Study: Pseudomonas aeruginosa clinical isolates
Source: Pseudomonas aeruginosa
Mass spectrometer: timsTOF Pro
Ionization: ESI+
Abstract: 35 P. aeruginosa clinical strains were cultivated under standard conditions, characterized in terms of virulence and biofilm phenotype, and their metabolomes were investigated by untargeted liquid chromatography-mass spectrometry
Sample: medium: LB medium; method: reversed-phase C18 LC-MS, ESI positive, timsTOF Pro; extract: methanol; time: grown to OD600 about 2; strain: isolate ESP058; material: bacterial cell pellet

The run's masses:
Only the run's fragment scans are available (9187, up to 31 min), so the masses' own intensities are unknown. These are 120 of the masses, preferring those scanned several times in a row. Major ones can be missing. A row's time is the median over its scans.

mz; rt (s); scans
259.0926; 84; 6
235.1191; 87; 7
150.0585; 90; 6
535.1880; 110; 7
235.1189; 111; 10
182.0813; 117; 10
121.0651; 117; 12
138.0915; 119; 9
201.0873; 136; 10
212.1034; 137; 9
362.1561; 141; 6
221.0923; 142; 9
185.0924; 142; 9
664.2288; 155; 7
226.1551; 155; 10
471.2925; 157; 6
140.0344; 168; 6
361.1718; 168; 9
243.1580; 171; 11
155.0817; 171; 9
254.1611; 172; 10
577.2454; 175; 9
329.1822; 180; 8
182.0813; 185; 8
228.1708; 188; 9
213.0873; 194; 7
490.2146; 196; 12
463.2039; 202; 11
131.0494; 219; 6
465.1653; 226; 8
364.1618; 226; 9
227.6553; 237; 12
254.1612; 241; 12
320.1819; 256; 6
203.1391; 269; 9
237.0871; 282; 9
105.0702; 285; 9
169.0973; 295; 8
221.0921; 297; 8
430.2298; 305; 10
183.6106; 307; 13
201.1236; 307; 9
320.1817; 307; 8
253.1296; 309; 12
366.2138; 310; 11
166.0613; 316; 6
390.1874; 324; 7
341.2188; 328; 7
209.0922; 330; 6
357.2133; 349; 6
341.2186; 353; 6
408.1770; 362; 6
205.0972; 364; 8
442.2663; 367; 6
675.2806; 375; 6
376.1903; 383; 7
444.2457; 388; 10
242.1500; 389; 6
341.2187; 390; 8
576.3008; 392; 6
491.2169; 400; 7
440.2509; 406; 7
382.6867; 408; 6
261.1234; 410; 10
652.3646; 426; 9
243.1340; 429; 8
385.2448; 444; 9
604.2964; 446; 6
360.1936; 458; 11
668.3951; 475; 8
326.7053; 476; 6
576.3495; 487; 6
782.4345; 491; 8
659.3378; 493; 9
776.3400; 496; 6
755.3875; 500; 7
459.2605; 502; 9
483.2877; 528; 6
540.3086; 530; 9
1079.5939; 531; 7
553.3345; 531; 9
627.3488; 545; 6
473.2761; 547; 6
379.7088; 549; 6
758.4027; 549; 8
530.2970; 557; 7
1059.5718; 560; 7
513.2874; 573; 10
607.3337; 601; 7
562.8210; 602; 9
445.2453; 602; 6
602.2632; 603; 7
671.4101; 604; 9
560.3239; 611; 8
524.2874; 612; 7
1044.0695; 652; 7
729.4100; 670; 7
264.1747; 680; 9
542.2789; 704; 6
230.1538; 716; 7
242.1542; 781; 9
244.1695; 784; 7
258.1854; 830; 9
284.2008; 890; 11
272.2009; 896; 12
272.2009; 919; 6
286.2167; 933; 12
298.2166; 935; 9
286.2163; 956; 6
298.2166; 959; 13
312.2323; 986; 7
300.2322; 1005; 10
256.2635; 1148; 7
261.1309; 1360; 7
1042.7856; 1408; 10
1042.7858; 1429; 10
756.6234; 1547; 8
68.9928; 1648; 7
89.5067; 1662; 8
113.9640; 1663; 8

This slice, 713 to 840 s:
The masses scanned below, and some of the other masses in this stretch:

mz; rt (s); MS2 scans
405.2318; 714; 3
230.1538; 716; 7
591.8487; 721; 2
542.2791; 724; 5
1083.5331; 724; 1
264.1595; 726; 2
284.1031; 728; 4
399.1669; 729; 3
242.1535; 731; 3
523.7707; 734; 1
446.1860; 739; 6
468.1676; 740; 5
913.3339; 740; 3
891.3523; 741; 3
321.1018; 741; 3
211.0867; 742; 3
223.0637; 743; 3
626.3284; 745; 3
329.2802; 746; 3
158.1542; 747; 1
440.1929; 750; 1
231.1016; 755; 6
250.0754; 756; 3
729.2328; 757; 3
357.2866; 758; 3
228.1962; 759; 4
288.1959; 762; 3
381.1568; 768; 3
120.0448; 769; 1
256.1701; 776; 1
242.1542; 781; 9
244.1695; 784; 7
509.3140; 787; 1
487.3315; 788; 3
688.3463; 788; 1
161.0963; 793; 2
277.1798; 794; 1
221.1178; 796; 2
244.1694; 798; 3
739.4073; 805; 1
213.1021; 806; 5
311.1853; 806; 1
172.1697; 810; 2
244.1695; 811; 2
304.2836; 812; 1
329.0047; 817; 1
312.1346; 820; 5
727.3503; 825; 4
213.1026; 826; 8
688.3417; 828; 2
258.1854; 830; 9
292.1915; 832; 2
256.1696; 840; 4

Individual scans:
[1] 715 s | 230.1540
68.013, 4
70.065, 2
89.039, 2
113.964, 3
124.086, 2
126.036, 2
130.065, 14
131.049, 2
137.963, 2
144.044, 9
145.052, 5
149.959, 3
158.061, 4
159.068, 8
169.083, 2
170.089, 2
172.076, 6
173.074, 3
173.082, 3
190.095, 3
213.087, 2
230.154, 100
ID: Likely formula C15H19NO ([M+H]+, ion C15H20NO+). Class: Quinolines and derivatives.
Structure candidates for C15H19NO [M+H]+, most likely first: 2-(2,3-dimethylbutyl)quinoline-4-one, CC(C)C(C)Cc1cc(=O)c2ccccc2[nH]1, p=5% | 2-hexyl-1H-quinolin-4-one, CCCCCCc1cc(=O)c2ccccc2[nH]1 (in silico), p=5% | CCC(C)CCc1cc(=O)c2ccccc2[nH]1 (in silico), p=3% | something else, p=87%
Peak assignments: 68.013 C3H2NO+ | 70.065 C4H8N+ | 89.039 C7H5+ | 130.065 C9H8N+ | 131.049 C9H7O+ loss of C6H13N | 144.044 C9H6NO+ loss of C6H14 | 145.052 C9H7NO+• | 158.061 C10H8NO+ loss of C5H12 | 159.068 C10H9NO+• | 172.076 C11H10NO+ loss of C4H10 | 230.154 C15H20NO+ (precursor)

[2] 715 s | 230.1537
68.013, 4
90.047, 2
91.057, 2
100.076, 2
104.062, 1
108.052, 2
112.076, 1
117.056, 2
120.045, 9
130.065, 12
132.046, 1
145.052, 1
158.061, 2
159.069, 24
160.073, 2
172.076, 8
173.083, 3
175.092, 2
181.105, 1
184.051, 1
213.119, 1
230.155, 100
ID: Likely formula C15H19NO ([M+H]+, ion C15H20NO+). Class: Quinolines and derivatives.
Structure candidates for C15H19NO [M+H]+, most likely first: 2-hexyl-1H-quinolin-4-one, CCCCCCc1cc(=O)c2ccccc2[nH]1 (in silico), p=19% | 2-(2,3-dimethylbutyl)quinoline-4-one, CC(C)C(C)Cc1cc(=O)c2ccccc2[nH]1, p=5% | 2-(4-methylpentan-2-yl)-1H-quinolin-4-one, CC(C)CC(C)c1cc(=O)c2ccccc2[nH]1, p=4% | something else, p=72%
Peak assignments: 68.013 C3H2NO+ | 100.076 C5H10NO+ | 112.076 C6H10NO+ | 120.045 C7H6NO+ | 130.065 C9H8N+ | 159.069 C10H9NO+• | 172.076 C11H10NO+ loss of C4H10 | 173.083 C11H11NO+• | 230.155 C15H20NO+ (precursor)

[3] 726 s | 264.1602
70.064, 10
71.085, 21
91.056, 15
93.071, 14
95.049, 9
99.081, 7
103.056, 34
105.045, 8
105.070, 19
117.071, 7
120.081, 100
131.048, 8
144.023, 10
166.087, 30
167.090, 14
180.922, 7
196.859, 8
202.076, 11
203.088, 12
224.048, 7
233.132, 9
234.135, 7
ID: Likely formula C15H21NO3 ([M+H]+, ion C15H22NO3+). Class: Carboxylic acids and derivatives.
Structure candidates for C15H21NO3 [M+H]+, most likely first: 2-(4-methylpentanoylamino)-3-phenylpropanoic acid, CC(C)CCC(=O)NC(Cc1ccccc1)C(=O)O, p=29% | CC(C)(C)OC(=O)NC(Cc1ccccc1)C1CO1, p=12% | Phe-C6:0, CCCCCC(=O)NC(Cc1ccccc1)C(=O)O, p=5% | 2-(2-methylpentanoylamino)-3-phenylpropanoic acid, CCCC(C)C(=O)NC(Cc1ccccc1)C(=O)O, p=3% | something else, p=51%
Peak assignments: 71.085 C5H11+ | 93.071 C7H9+ | 95.049 C6H7O+ | 99.081 C6H11O+ | 105.070 C8H9+ | 117.071 C9H9+ | 120.081 C8H10N+ | 166.087 C9H12NO2+ loss of C6H10O

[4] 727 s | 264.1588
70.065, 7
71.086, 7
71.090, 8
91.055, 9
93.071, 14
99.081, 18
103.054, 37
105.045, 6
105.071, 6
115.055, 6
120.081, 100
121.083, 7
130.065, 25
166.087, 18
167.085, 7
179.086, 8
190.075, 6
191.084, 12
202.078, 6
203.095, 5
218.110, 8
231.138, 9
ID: Likely formula C15H21NO3 ([M+H]+, ion C15H22NO3+). Class: Carboxylic acids and derivatives.
Structure candidates for C15H21NO3 [M+H]+, most likely first: Phe-C6:0, CCCCCC(=O)NC(Cc1ccccc1)C(=O)O, p=15% | 2-(4-methylpentanoylamino)-3-phenylpropanoic acid, CC(C)CCC(=O)NC(Cc1ccccc1)C(=O)O, p=12% | something else, p=73%
Peak assignments: 70.065 C4H8N+ | 71.086 C5H11+ | 91.055 C7H7+ | 93.071 C7H9+ | 99.081 C6H11O+ | 103.054 C8H7+ | 115.055 C9H7+ | 120.081 C8H10N+ | 130.065 C9H8N+ | 166.087 C9H12NO2+ loss of C6H10O | 167.085 C13H11+ | 179.086 C14H11+

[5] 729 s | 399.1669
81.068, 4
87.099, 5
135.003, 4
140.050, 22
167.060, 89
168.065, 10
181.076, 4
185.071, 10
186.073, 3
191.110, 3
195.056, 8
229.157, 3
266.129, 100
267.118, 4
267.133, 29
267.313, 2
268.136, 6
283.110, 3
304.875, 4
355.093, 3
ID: Likely formula C20H22N4O5 ([M+H]+, ion C20H23N4O5+).
Structure candidates for C20H22N4O5 [M+H]+, most likely first: CC(C)C(NC(=O)c1cc2c(cn1)[nH]c1ccccc12)C(=O)NC(CO)C(=O)O (in silico), p=21% | something else, p=79%
Peak assignments: 140.050 C10H6N+ | 167.060 C11H7N2+ | 185.071 C11H9N2O+ | 195.056 C12H7N2O+ | 266.129 C16H16N3O+

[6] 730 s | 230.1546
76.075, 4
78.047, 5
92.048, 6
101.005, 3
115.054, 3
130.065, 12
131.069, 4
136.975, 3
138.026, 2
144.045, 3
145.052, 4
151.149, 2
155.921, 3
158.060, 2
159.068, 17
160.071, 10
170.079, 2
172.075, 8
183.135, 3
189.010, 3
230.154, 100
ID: Likely formula C15H19NO ([M+H]+, ion C15H20NO+).
Structure candidates for C15H19NO [M+H]+, most likely first: 2-hexyl-1H-quinolin-4-one, CCCCCCc1cc(=O)c2ccccc2[nH]1 (in silico), p=10% | 2-(2,3-dimethylbutyl)quinoline-4-one, CC(C)C(C)Cc1cc(=O)c2ccccc2[nH]1, p=4% | something else, p=86%
Peak assignments: 76.075 C3H10NO+ | 78.047 C6H6+• | 115.054 C9H7+ | 130.065 C9H8N+ | 144.045 C9H6NO+ loss of C6H14 | 145.052 C9H7NO+• | 158.060 C10H8NO+ loss of C5H12 | 159.068 C10H9NO+• | 172.075 C11H10NO+ loss of C4H10 | 230.154 C15H20NO+ (precursor)

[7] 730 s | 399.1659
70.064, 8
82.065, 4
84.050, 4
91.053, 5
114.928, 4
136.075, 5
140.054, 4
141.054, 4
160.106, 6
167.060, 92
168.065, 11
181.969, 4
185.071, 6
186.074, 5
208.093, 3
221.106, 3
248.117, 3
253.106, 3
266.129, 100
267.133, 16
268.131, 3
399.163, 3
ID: Likely formula C20H22N4O5 ([M+H]+, ion C20H23N4O5+).
Structure candidates for C20H22N4O5 [M+H]+, most likely first: CC(C)C(NC(=O)c1cc2c(cn1)[nH]c1ccccc12)C(=O)NC(CO)C(=O)O (in silico), p=21% | something else, p=79%
Peak assignments: 91.053 C7H7+ | 136.075 C8H10NO+ | 141.054 C7H9O3+ | 167.060 C11H7N2+ | 185.071 C11H9N2O+ | 266.129 C16H16N3O+ | 399.163 C20H23N4O5+ (precursor)

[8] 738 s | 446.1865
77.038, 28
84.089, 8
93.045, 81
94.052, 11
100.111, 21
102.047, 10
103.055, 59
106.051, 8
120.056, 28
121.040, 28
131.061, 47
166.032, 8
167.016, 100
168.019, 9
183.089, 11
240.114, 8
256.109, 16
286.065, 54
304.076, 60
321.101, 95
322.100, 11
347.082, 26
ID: The ion is C21H28N5O4S+. Class: Benzene and substituted derivatives.
Peak assignments: 77.038 C6H5+ | 93.045 C5H5N2+ | 94.052 C5H6N2+• | 103.055 C8H7+ | 106.051 C3H8NO3+ | 120.056 C6H6N3+ | 121.040 C6H5N2O+ | 131.061 C8H7N2+ | 166.032 C8H8NOS+ | 167.016 C8H7O2S+ | 183.089 C9H13NO3+• | 286.065 C14H12N3O2S+ | 304.076 C14H14N3O3S+ | 321.101 C14H17N4O3S+ | 322.100 C18H16N3OS+ | 347.082 C15H15N4O4S+ loss of C6H13N

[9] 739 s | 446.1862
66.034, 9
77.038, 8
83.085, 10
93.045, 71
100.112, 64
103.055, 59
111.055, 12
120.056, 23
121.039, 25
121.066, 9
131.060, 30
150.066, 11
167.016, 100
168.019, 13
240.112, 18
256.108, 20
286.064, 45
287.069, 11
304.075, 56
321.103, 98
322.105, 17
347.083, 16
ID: The ion is C21H28N5O4S+.
Peak assignments: 66.034 C4H4N+ | 77.038 C6H5+ | 83.085 C6H11+ | 93.045 C5H5N2+ | 100.112 C6H14N+ | 103.055 C8H7+ | 111.055 C5H7N2O+ | 120.056 C6H6N3+ | 121.039 C6H5N2O+ | 121.066 C8H9O+ | 131.060 C8H7N2+ | 150.066 C7H8N3O+ | 167.016 C8H7O2S+ | 286.064 C14H12N3O2S+ | 304.075 C14H14N3O3S+ | 321.103 C14H17N4O3S+

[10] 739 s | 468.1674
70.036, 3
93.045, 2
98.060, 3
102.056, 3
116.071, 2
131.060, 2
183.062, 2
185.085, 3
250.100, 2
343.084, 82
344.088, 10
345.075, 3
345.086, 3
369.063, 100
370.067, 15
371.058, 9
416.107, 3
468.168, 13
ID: The ion is C21H27N5NaO4S+. Class: Benzene and substituted derivatives.
Peak assignments: 343.084 C14H16N4NaO3S+ | 369.063 C15H14N4NaO4S+ loss of C6H13N | 468.168 C21H27N5NaO4S+ (precursor)

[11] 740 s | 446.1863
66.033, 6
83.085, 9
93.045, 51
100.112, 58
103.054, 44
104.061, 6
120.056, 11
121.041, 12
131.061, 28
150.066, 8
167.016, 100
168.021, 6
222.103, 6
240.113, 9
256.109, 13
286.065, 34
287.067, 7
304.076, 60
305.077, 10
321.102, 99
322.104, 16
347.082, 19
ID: The ion is C21H28N5O4S+. Class: Benzene and substituted derivatives.
Peak assignments: 66.033 C4H4N+ | 83.085 C6H11+ | 93.045 C5H5N2+ | 100.112 C6H14N+ | 103.054 C8H7+ | 120.056 C6H6N3+ | 121.041 C6H5N2O+ | 131.061 C8H7N2+ | 150.066 C7H8N3O+ | 167.016 C8H7O2S+ | 286.065 C14H12N3O2S+ | 304.076 C14H14N3O3S+ | 321.102 C14H17N4O3S+ | 347.082 C15H15N4O4S+ loss of C6H13N

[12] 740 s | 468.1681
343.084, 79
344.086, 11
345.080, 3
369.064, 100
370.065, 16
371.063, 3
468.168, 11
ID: The ion is C21H27N5NaO4S+.
Peak assignments: 343.084 C14H16N4NaO3S+ | 369.064 C15H14N4NaO4S+ loss of C6H13N | 468.168 C21H27N5NaO4S+ (precursor)

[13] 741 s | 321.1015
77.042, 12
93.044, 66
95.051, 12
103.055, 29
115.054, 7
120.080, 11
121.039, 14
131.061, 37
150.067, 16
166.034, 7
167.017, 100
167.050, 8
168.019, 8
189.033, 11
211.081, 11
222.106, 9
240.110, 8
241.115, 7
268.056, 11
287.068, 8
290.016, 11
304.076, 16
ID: Likely formula C14H16N4O3S ([M+H]+, ion C14H17N4O3S+).
Structure candidates for C14H16N4O3S [M+H]+, most likely first: Cc1cnc(C(=O)NCCc2ccc(S(N)(=O)=O)cc2)cn1, p=43% | something else, p=57%
Peak assignments: 77.042 C3H9S+ | 93.044 C5H5N2+ | 103.055 C8H7+ | 115.054 C9H7+ | 121.039 C6H5N2O+ | 131.061 C8H7N2+ | 167.017 C8H7O2S+ | 167.050 C12H7O+ | 189.033 C6H9N2O3S+ | 222.106 C11H16N3S+ loss of C3HNO3 | 304.076 C14H14N3O3S+ loss of NH3

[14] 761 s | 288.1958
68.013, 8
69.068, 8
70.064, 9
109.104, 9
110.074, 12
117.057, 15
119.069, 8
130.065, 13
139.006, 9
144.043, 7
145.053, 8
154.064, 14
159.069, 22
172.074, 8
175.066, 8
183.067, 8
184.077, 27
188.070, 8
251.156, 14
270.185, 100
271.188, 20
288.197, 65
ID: The ion is C18H26NO2+.
Peak assignments: 68.013 C3H2NO+ | 117.057 C8H7N+• | 130.065 C9H8N+ | 159.069 C10H9NO+• | 270.185 C18H24NO+ loss of H2O | 288.197 C18H26NO2+ (precursor)

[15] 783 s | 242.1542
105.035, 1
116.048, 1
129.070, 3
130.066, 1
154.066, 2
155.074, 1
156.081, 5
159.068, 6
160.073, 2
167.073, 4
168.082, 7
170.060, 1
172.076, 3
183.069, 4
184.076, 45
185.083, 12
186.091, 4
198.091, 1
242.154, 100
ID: Level 4: C16H20NO+.
Peak assignments: 129.070 C10H9+ | 154.066 C11H8N+ loss of C5H12O | 156.081 C11H10N+ loss of C5H10O | 159.068 C10H9NO+• | 168.082 C12H10N+ loss of C4H10O | 172.076 C11H10NO+ loss of C5H10 | 184.076 C12H10NO+ loss of C4H10 | 185.083 C12H11NO+• | 186.091 C12H12NO+ loss of C4H8 | 242.154 C16H20NO+ (precursor)

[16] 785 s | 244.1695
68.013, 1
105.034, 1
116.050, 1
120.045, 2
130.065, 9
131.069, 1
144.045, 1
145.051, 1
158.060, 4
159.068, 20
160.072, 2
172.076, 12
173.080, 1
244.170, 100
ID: Level 2: HHQ | C16H21NO | [M+H]+ | CCCCCCCc1cc(=O)c2ccccc2[nH]1. Compound class: Organoheterocyclic compounds / Quinolines and derivatives.
Peak assignments: 68.013 C3H2NO+ | 105.034 C7H5O+ | 116.050 C8H6N+ | 120.045 C7H6NO+ | 130.065 C9H8N+ | 144.045 C9H6NO+ (piece *c1cc(=O)c2ccccc2[nH]1) | 158.060 C10H8NO+ (piece *Cc1cc(=O)c2ccccc2[nH]1) | 159.068 C10H9NO+• | 172.076 C11H10NO+ (piece *CCc1cc(=O)c2ccccc2[nH]1) | 244.170 C16H22NO+ (precursor)

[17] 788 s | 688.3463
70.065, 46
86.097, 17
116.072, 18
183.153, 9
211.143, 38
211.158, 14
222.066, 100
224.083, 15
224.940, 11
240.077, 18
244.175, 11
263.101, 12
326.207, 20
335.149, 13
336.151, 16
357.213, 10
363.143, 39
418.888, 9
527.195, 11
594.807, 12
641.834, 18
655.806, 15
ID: Low-mass fragments fit 116.072 C5H10NO2+, 86.097 C5H12N+, 70.065 C4H8N+.

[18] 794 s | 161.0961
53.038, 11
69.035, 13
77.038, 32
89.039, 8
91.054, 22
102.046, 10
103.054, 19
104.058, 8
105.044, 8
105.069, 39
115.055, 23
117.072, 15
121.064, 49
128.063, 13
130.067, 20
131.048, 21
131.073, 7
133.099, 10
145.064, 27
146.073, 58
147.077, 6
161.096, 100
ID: The ion is C11H13O+.
Peak assignments: 53.038 C4H5+ | 77.038 C6H5+ loss of C5H8O | 89.039 C7H5+ loss of C4H8O | 91.054 C7H7+ loss of C4H6O | 102.046 C8H6+• | 103.054 C8H7+ loss of C3H6O | 115.055 C9H7+ loss of C2H6O | 121.064 C8H9O+ loss of C3H4 | 128.063 C10H8+• | 145.064 C10H9O+ loss of CH4 | 146.073 C10H10O+• | 161.096 C11H13O+ (precursor)

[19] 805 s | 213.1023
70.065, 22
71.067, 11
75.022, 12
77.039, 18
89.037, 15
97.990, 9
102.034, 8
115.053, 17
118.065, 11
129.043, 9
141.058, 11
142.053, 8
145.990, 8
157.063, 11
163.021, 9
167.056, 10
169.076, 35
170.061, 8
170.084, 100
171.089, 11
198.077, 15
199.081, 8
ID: Likely formula C13H12N2O ([M+H]+, ion C13H13N2O+).
Structure candidates for C13H12N2O [M+H]+, most likely first: Harmine, COc1ccc2c(c1)[nH]c1c(C)nccc12, p=34% | 7-methoxy-1-methyl-2H-pyrido[3,4-b]indole, COc1ccc2c3cc[nH]c(C)c-3nc2c1, p=12% | COc1ccc2nc3c(C)[nH]ccc-3c2c1 (in silico), p=5% | something else, p=49%
Peak assignments: 70.065 C4H8N+ | 77.039 C6H5+ | 102.034 C7H4N+ | 115.053 C9H7+ loss of C4H6N2O | 118.065 C8H8N+ loss of C5H5NO | 141.058 C10H7N+• | 169.076 C11H9N2+ loss of C2H4O | 170.061 C11H8NO+ loss of C2H5N | 170.084 C11H10N2+•

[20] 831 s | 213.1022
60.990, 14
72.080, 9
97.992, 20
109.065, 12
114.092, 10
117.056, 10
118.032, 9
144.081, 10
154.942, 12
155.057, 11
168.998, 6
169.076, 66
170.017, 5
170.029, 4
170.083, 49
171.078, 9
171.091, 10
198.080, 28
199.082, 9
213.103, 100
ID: The ion is C13H13N2O+. A better scan would help confirm this.

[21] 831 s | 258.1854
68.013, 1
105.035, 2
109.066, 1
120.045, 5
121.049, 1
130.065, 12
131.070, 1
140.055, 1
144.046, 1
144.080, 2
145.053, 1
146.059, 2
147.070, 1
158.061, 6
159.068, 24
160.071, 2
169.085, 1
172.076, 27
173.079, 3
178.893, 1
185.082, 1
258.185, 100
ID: Likely formula C17H23NO ([M+H]+, ion C17H24NO+). A better scan would help confirm this.
Structure candidates for C17H23NO [M+H]+, most likely first: 2-n-octyl-4-hydroxyquinoline, CCCCCCCCc1cc(=O)c2ccccc2[nH]1, p=18% | 2-(5-methylheptyl)-1H-quinolin-4-one, CCC(C)CCCCc1cc(=O)c2ccccc2[nH]1, p=7% | 2-(4-methylheptyl)-1H-quinolin-4-one, CCCC(C)CCCc1cc(=O)c2ccccc2[nH]1, p=3% | something else, p=72%
Peak assignments: 68.013 C3H2NO+ | 105.035 C7H5O+ | 120.045 C7H6NO+ | 130.065 C9H8N+ | 158.061 C10H8NO+ | 159.068 C10H9NO+• | 172.076 C11H10NO+ loss of C6H14 | 258.185 C17H24NO+ (precursor)

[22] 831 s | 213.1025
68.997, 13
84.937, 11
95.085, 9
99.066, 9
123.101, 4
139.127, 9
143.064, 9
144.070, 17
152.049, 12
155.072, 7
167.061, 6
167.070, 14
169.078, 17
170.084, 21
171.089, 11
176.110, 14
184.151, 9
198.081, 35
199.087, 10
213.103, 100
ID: Likely formula C13H12N2O ([M+H]+, ion C13H13N2O+).

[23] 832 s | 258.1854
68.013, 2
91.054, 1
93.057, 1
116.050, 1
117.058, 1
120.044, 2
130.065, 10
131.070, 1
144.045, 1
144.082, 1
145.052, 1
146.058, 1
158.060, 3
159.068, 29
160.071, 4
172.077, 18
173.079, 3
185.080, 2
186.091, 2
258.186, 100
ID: Tentatively 2-n-octyl-4-hydroxyquinoline, CCCCCCCCc1cc(=O)c2ccccc2[nH]1 (C17H23NO, [M+H]+).
Structure candidates for C17H23NO [M+H]+, most likely first: 2-n-octyl-4-hydroxyquinoline, CCCCCCCCc1cc(=O)c2ccccc2[nH]1, p=68% | 2-(6-methylheptyl)-1H-quinolin-4-one, CC(C)CCCCCc1cc(=O)c2ccccc2[nH]1, p=3% | something else, p=29%
Peak assignments: 68.013 C3H2NO+ | 120.044 C7H6NO+ | 130.065 C9H8N+ | 158.060 C10H8NO+ | 159.068 C10H9NO+• | 172.077 C11H10NO+ loss of C6H14 | 186.091 C12H12NO+ loss of C5H12 | 258.186 C17H24NO+ (precursor)

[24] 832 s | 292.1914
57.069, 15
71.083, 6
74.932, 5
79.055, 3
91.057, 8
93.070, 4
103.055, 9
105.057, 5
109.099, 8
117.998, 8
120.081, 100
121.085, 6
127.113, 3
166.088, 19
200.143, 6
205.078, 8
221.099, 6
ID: Likely formula C17H25NO3 ([M+H]+, ion C17H26NO3+). A better scan would help confirm this.
Peak assignments: 57.069 C4H9+ | 103.055 C8H7+ | 120.081 C8H10N+ | 200.143 C14H18N+ loss of C3H8O3

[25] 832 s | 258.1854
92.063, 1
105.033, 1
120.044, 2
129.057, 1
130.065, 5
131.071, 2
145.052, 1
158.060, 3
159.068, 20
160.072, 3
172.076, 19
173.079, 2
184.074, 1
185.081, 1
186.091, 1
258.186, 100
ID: Tentatively 2-n-octyl-4-hydroxyquinoline, CCCCCCCCc1cc(=O)c2ccccc2[nH]1 (C17H23NO, [M+H]+). Class: Quinolines and derivatives.
Structure candidates for C17H23NO [M+H]+, most likely first: 2-n-octyl-4-hydroxyquinoline, CCCCCCCCc1cc(=O)c2ccccc2[nH]1, p=62% | 2-(6-methylheptyl)-1H-quinolin-4-one, CC(C)CCCCCc1cc(=O)c2ccccc2[nH]1, p=5% | 2-(4-methylheptyl)-1H-quinolin-4-one, CCCC(C)CCCc1cc(=O)c2ccccc2[nH]1, p=4% | something else, p=29%
Peak assignments: 120.044 C7H6NO+ | 130.065 C9H8N+ | 158.060 C10H8NO+ | 159.068 C10H9NO+• | 172.076 C11H10NO+ loss of C6H14 | 186.091 C12H12NO+ loss of C5H12 | 258.186 C17H24NO+ (precursor)

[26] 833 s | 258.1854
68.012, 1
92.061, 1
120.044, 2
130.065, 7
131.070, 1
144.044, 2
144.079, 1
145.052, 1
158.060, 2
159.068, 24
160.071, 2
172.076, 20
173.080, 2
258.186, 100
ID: Tentatively 2-n-octyl-4-hydroxyquinoline, CCCCCCCCc1cc(=O)c2ccccc2[nH]1 (C17H23NO, [M+H]+). Class: Quinolines and derivatives.
Structure candidates for C17H23NO [M+H]+, most likely first: 2-n-octyl-4-hydroxyquinoline, CCCCCCCCc1cc(=O)c2ccccc2[nH]1, p=69% | 2-(6-methylheptyl)-1H-quinolin-4-one, CC(C)CCCCCc1cc(=O)c2ccccc2[nH]1, p=3% | something else, p=28%
Peak assignments: 120.044 C7H6NO+ | 130.065 C9H8N+ | 144.044 C9H6NO+ | 158.060 C10H8NO+ | 159.068 C10H9NO+• | 172.076 C11H10NO+ loss of C6H14 | 258.186 C17H24NO+ (precursor)

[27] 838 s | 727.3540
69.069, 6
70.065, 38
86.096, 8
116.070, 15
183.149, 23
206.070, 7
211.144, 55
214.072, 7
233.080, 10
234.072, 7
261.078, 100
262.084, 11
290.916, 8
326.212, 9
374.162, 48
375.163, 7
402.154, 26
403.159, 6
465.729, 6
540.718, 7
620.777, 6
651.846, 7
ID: Low-mass fragments fit 116.070 C5H10NO2+, 70.065 C4H8N+.

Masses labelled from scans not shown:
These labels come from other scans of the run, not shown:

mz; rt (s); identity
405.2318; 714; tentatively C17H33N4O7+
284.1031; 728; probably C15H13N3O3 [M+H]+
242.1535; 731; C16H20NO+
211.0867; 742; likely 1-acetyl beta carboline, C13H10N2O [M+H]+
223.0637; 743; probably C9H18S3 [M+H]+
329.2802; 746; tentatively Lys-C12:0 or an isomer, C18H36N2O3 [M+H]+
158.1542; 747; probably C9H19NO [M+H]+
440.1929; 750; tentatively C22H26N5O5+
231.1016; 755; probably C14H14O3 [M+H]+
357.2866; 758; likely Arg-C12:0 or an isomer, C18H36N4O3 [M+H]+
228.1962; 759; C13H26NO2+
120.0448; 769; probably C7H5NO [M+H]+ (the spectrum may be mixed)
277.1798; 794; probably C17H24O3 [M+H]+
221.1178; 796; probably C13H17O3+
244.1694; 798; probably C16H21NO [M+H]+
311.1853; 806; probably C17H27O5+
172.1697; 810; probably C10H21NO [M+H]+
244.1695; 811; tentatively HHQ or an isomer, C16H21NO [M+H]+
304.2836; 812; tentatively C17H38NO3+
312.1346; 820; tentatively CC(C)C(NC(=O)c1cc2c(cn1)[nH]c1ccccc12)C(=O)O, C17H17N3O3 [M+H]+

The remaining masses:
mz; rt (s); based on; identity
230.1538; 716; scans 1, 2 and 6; probably C15H19NO [M+H]+
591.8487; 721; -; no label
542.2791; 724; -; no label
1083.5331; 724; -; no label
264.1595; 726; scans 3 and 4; probably C15H21NO3 [M+H]+
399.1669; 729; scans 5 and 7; probably C20H22N4O5 [M+H]+
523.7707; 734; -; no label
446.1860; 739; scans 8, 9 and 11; C21H28N5O4S+
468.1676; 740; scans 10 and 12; C21H27N5NaO4S+
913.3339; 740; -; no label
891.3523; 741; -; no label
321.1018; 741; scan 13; probably C14H16N4O3S [M+H]+
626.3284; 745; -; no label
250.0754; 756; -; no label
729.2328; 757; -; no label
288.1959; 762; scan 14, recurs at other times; C18H26NO2+ (perhaps background, or a peak's tail)
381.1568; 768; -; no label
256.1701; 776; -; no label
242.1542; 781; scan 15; C16H20NO+
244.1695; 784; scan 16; putatively HHQ, C16H21NO [M+H]+
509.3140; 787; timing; probably [2M+Na]+ of the molecule that gives 244.1695 (putatively HHQ)
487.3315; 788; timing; probably [2M+H]+ of the molecule that gives 244.1695 (putatively HHQ)
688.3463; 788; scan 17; no label
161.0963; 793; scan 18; C11H13O+
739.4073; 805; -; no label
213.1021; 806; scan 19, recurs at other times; probably C13H12N2O [M+H]+ (perhaps background, or a peak's tail)
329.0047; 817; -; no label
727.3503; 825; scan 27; no label
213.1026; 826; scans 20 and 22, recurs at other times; probably C13H12N2O [M+H]+ (perhaps background, or a peak's tail)
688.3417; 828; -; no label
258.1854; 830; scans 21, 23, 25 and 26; tentatively 2-n-octyl-4-hydroxyquinoline, C17H23NO [M+H]+
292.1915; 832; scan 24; probably C17H25NO3 [M+H]+
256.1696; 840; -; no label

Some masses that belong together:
- At 784 s, 3 masses probably come from one molecule, putatively HHQ (C16H21NO): 244.1695 [M+H]+, 487.3315 [2M+H]+ and 509.3140 [2M+Na]+.